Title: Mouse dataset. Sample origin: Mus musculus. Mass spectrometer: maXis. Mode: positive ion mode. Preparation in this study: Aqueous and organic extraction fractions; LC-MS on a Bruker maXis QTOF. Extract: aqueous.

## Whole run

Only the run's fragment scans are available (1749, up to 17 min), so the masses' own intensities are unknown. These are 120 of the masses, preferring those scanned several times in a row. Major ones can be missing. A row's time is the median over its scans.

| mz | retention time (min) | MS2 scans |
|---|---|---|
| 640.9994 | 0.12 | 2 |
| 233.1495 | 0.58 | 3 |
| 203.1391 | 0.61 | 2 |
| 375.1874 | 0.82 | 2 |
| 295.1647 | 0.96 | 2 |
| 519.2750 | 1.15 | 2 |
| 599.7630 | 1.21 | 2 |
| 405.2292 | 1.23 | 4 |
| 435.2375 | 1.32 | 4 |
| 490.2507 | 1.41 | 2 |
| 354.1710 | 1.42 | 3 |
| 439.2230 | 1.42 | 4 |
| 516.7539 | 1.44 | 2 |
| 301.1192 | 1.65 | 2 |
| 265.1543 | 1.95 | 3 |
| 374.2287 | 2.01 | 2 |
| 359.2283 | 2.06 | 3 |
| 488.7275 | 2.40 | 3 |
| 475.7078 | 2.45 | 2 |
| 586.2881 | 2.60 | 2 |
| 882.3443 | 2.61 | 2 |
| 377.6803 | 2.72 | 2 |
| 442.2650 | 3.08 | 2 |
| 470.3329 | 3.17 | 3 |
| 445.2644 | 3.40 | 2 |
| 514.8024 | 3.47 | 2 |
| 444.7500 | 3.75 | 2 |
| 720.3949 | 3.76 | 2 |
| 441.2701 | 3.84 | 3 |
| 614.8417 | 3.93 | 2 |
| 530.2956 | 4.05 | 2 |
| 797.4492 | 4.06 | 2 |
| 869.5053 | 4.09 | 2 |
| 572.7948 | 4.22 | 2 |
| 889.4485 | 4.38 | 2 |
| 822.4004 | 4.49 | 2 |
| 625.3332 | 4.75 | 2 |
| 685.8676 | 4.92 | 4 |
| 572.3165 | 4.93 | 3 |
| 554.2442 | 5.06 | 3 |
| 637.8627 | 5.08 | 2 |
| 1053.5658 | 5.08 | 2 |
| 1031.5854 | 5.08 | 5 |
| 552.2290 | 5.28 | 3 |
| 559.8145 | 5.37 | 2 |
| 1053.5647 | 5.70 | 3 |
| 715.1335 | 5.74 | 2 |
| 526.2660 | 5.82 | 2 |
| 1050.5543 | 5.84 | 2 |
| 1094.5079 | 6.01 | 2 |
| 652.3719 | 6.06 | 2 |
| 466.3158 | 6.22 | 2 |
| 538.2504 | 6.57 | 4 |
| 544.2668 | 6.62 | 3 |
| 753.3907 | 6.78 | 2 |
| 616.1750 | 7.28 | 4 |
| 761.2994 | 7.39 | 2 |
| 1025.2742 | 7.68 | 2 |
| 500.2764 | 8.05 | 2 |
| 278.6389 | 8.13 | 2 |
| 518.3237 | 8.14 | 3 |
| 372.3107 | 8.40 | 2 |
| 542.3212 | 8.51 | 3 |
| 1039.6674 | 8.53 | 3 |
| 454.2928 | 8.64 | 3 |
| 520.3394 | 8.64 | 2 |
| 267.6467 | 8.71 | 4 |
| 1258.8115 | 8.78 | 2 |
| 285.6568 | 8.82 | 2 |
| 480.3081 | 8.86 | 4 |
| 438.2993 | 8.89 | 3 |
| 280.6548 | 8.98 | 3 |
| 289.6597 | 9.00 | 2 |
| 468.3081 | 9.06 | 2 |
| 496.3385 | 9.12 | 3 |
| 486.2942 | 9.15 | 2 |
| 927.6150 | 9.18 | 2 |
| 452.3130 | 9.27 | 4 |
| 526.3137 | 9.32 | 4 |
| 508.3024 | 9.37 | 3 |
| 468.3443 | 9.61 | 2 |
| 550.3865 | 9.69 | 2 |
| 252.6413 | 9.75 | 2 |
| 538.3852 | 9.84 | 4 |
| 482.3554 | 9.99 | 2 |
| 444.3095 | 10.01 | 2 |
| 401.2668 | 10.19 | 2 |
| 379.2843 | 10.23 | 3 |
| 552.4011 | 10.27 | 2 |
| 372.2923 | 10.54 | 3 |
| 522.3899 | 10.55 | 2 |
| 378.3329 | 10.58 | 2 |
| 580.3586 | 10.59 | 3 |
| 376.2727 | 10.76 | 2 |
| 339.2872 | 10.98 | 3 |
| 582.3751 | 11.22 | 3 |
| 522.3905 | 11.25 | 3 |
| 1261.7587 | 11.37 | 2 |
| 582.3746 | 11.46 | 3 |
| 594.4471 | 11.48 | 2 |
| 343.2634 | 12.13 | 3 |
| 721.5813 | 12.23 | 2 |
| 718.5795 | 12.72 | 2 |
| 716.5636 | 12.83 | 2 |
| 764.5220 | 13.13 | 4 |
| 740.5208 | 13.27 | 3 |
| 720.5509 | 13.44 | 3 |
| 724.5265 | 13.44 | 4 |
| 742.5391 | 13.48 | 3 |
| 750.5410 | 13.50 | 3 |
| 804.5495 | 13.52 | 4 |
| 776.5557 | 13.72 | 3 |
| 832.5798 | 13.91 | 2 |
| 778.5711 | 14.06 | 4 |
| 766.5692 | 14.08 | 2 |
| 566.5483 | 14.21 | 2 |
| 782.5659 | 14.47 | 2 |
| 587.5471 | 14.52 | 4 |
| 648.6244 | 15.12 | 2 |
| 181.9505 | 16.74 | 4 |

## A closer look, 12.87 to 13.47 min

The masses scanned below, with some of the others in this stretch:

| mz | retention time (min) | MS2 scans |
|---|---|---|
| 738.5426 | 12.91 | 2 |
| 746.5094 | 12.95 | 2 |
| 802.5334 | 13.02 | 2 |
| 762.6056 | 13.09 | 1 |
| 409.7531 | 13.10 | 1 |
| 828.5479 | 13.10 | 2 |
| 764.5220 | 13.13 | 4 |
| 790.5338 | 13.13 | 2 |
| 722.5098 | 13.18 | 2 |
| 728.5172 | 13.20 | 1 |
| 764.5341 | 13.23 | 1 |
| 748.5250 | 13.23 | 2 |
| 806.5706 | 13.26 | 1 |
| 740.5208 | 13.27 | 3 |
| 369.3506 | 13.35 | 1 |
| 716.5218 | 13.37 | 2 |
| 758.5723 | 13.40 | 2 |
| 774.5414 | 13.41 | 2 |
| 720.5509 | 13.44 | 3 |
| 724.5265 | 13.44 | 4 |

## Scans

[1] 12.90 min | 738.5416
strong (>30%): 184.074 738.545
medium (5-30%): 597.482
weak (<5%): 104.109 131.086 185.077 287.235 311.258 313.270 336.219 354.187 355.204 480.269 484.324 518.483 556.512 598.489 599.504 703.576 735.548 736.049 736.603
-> Lipid: PC O-34:5 (C42H76NO7P, [M+H]+).
Peak assignments: 738.545 = C42H77NO7P+ (precursor) | 599.504 = C39H67O4+ | 597.482 = C32H70O7P+ | 311.258 = C19H35O3+ | 184.074 = C5H15NO4P+

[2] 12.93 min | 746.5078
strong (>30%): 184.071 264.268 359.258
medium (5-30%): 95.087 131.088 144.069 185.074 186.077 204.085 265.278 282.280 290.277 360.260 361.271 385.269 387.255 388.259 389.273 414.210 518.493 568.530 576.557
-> Ion formula probably C43H73NO7P+. Likely class: Glycerophospholipids.
Peak assignments: 518.493 = C34H64NO2+ | 388.259 = C20H39NO4P+ | 387.255 = C27H33NO+• | 385.269 = C18H42O6P+ | 361.271 = C23H37O3+ | 359.258 = C23H35O3+ | 282.280 = C18H36NO+ | 264.268 = C18H34N+

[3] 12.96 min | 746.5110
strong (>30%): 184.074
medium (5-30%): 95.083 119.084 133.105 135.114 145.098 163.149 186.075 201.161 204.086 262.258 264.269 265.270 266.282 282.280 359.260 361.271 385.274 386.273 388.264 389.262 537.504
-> Ion formula probably C43H73NO7P+. Likely class: Glycerophospholipids.
Peak assignments: 537.504 = C38H65O+ | 388.264 = C27H34NO+ | 385.274 = C25H37O3+ | 361.271 = C23H37O3+ | 266.282 = C18H36N+ | 264.269 = C18H34N+ | 184.074 = C5H15NO4P+

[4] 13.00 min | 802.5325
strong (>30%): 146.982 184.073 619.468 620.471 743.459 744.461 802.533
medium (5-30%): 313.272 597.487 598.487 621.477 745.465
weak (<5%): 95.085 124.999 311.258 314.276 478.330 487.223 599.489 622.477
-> Ion C44H78NNaO8P+, likely [M+Na]+ of C44H78NO8P; structure open. Likely class: Glycerophospholipids.
Peak assignments: 802.533 = C44H78NNaO8P+ (precursor) | 743.459 = C41H69NaO8P+ loss of C3H9N | 313.272 = C19H37O3+ | 146.982 = C2H5NaO4P+

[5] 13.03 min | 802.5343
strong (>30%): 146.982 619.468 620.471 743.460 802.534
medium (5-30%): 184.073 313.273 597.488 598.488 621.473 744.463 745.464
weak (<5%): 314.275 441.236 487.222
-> Lipid PC 36:5 (C44H78NO8P, [M+Na]+); chains and positions are not fixed.
Peak assignments: 802.534 = C44H78NNaO8P+ (precursor) | 743.460 = C41H69NaO8P+ loss of C3H9N | 487.222 = C25H37NaO6P+ | 313.273 = C19H37O3+ | 146.982 = C2H5NaO4P+

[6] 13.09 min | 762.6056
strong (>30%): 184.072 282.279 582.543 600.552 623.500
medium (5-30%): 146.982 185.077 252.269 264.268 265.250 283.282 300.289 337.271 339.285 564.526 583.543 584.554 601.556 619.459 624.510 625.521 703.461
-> Mass differences fit C6H10O5 to 600.552, C6H12O6 to 582.543.

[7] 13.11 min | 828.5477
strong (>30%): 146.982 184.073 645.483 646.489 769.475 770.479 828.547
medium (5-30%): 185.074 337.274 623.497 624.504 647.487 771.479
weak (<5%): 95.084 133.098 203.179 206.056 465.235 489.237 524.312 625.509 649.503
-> Ion formula C46H80NNaO8P+; adduct and structure open. Likely class: Glycerophospholipids.
Peak assignments: 828.547 = C46H80NNaO8P+ (precursor) | 769.475 = C43H71NaO8P+ loss of C3H9N | 624.504 = C35H72NNaO4P+ | 337.274 = C21H37O3+ | 146.982 = C2H5NaO4P+

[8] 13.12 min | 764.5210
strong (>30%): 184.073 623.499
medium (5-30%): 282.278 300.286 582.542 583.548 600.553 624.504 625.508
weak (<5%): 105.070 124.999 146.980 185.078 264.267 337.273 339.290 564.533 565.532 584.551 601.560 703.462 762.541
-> Ion formula C43H75NO8P+; adduct and structure open. Likely class: Glycerophospholipids.
Peak assignments: 339.290 = C21H39O3+ | 282.278 = C18H36NO+ | 184.073 = C5H15NO4P+

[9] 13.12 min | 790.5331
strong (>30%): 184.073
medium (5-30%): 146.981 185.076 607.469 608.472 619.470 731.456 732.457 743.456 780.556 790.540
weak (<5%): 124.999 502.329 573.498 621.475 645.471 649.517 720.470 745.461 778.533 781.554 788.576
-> Ion formula C43H78NNaO8P+; adduct and structure open. Likely class: Glycerophospholipids.
Peak assignments: 790.540 = C43H78NNaO8P+ (precursor) | 732.457 = C39H68NNaO8P+ loss of C4H10 | 146.981 = C2H5NaO4P+

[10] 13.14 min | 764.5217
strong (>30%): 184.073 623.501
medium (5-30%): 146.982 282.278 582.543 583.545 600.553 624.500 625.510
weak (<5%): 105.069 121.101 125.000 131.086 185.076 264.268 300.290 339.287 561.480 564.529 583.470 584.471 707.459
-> Ion formula C43H75NO8P+; adduct and structure open. Likely class: Glycerophospholipids.
Peak assignments: 624.500 = C40H66NO4+ | 623.501 = C41H67O4+ | 339.287 = C21H39O3+ | 300.290 = C18H38NO2+ | 282.278 = C18H36NO+ | 184.073 = C5H15NO4P+ | 131.086 = C10H11+

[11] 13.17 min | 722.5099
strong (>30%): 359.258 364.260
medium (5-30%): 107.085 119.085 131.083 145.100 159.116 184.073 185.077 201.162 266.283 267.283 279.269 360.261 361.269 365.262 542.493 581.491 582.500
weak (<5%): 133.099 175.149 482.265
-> Ion formula C41H73NO7P+; adduct and structure open. Likely class: Glycerophospholipids.
Peak assignments: 582.500 = C35H69NO3P+ | 581.491 = C39H65O3+ | 542.493 = C36H64NO2+ | 482.265 = C25H41NO6P+ | 364.260 = C18H39NO4P+ | 359.258 = C23H35O3+ | 279.269 = C19H35O+ | 266.283 = C18H36N+ | 184.073 = C5H15NO4P+ | 175.149 = C13H19+ | 159.116 = C12H15+ | 145.100 = C11H13+ | 119.085 = C9H11+ | 107.085 = C8H11+

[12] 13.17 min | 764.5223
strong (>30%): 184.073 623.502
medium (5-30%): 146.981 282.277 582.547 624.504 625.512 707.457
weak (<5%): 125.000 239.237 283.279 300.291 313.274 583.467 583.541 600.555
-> Ion formula C43H75NO8P+; adduct and structure open. Likely class: Glycerophospholipids.
Peak assignments: 623.502 = C41H67O4+ | 583.467 = C31H68O7P+ | 282.277 = C18H36NO+ | 184.073 = C5H15NO4P+

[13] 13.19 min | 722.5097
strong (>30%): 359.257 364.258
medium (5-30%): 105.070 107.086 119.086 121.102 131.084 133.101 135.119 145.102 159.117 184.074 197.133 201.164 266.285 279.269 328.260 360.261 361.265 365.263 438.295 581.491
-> Ion formula C41H73NO7P+; adduct and structure open. Likely class: Glycerophospholipids.
Peak assignments: 581.491 = C39H65O3+ | 438.295 = C21H45NO6P+ | 364.258 = C18H39NO4P+ | 359.257 = C23H35O3+ | 279.269 = C19H35O+ | 266.285 = C18H36N+ | 201.164 = C15H21+ | 197.133 = C15H17+ | 184.074 = C5H15NO4P+ | 159.117 = C12H15+ | 145.102 = C11H13+ | 133.101 = C10H13+ | 121.102 = C9H13+ | 119.086 = C9H11+ | 107.086 = C8H11+ | 105.070 = C8H9+

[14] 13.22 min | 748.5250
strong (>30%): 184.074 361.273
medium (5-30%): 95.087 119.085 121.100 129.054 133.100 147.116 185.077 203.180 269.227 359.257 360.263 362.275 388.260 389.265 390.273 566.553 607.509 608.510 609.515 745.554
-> Ion formula C43H75NO7P+; adduct and structure open. Likely class: Glycerophospholipids.
Peak assignments: 607.509 = C41H67O3+ | 361.273 = C23H37O3+ | 359.257 = C23H35O3+ | 269.227 = C20H29+ | 203.180 = C15H23+ | 184.074 = C5H15NO4P+ | 147.116 = C11H15+ | 133.100 = C10H13+ | 129.054 = C6H9O3+ | 121.100 = C9H13+ | 119.085 = C9H11+

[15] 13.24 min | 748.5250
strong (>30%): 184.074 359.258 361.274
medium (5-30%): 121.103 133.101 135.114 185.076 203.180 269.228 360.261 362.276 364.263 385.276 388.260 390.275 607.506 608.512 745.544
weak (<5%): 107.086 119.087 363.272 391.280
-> Ion formula C43H75NO7P+; adduct and structure open. Likely class: Glycerophospholipids.
Peak assignments: 390.275 = C20H41NO4P+ | 388.260 = C20H39NO4P+ | 364.263 = C25H34NO+ | 361.274 = C23H37O3+ | 359.258 = C23H35O3+ | 269.228 = C20H29+ | 203.180 = C15H23+ | 184.074 = C5H15NO4P+ | 133.101 = C10H13+ | 107.086 = C8H11+

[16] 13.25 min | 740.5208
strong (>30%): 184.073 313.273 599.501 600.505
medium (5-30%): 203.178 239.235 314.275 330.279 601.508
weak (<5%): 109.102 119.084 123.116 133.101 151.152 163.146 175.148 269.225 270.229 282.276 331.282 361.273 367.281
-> Ion formula C41H75NO8P+; adduct and structure open. Likely class: Glycerophospholipids.
Peak assignments: 599.501 = C39H67O4+ | 330.279 = C22H36NO+ | 313.273 = C19H37O3+ | 239.235 = C16H31O+ | 203.178 = C15H23+ | 184.073 = C5H15NO4P+ | 109.102 = C8H13+

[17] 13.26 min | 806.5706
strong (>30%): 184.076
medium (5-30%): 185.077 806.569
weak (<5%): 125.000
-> Ion C46H81NO8P+, likely [M+H]+ of C46H80NO8P; structure open. Likely class: Glycerophospholipids. This scan alone may not settle the call.
Peak assignments: 806.569 = C46H81NO8P+ (precursor) | 184.076 = C12H10NO+

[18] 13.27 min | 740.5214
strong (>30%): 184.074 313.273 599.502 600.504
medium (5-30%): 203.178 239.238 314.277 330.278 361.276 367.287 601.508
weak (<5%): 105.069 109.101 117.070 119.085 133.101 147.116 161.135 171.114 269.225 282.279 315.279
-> Ion formula C41H75NO8P+; adduct and structure open. Likely class: Glycerophospholipids.
Peak assignments: 599.502 = C39H67O4+ | 330.278 = C22H36NO+ | 313.273 = C19H37O3+ | 239.238 = C16H31O+ | 203.178 = C15H23+ | 184.074 = C5H15NO4P+ | 109.101 = C8H13+

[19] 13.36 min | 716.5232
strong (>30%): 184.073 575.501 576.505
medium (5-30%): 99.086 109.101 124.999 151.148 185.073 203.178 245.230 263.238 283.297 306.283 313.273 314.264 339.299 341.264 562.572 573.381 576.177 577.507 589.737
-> Ion formula C39H75NO8P+; adduct and structure open. Likely class: Glycerophospholipids.
Peak assignments: 575.501 = C37H67O4+ | 313.273 = C19H37O3+ | 203.178 = C15H23+ | 184.073 = C5H15NO4P+ | 151.148 = C11H19+ | 124.999 = C2H6O4P+ | 109.101 = C8H13+

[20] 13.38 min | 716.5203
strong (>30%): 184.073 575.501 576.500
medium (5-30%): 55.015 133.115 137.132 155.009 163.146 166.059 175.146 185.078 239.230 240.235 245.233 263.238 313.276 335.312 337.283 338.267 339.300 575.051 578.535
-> Ion formula C39H75NO8P+; adduct and structure open. Likely class: Glycerophospholipids.
Peak assignments: 576.500 = C36H66NO4+ | 575.501 = C37H67O4+ | 338.267 = C20H36NO3+ | 313.276 = C22H35N+• | 263.238 = C18H31O+ | 184.073 = C5H15NO4P+ | 137.132 = C10H17+

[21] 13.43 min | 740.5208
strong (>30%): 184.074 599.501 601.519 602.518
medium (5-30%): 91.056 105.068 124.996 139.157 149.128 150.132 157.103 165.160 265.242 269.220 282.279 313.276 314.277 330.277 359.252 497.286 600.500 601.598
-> Ion formula C41H75NO8P+; adduct and structure open. Likely class: Glycerophospholipids.
Peak assignments: 601.519 = C39H69O4+ | 600.500 = C38H66NO4+ | 599.501 = C39H67O4+ | 330.277 = C22H36NO+ | 313.276 = C22H35N+• | 282.279 = C18H36NO+ | 184.074 = C5H15NO4P+

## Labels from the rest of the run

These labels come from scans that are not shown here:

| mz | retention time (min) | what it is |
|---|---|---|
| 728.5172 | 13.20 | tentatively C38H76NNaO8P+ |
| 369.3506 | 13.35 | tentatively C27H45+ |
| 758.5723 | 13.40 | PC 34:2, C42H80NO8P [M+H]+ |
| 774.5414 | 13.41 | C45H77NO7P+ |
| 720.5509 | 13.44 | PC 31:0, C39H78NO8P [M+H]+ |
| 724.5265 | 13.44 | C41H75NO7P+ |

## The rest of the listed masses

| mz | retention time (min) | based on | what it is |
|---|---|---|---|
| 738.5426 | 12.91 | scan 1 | PC O-34:5, C42H76NO7P [M+H]+ |
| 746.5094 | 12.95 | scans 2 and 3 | tentatively C43H73NO7P+ |
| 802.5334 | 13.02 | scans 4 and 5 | PC 36:5, C44H78NO8P [M+Na]+ |
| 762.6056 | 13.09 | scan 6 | unassigned |
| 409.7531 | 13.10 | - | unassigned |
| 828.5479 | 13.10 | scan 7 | C46H80NNaO8P+ |
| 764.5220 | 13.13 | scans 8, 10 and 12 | C43H75NO8P+ |
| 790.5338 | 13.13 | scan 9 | C43H78NNaO8P+ |
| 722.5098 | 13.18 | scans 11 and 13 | C41H73NO7P+ |
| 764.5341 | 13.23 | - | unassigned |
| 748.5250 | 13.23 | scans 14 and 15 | C43H75NO7P+ |
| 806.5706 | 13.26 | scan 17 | probably C46H80NO8P [M+H]+ |
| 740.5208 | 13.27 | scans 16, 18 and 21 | C41H75NO8P+ |
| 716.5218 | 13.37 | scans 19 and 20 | C39H75NO8P+ |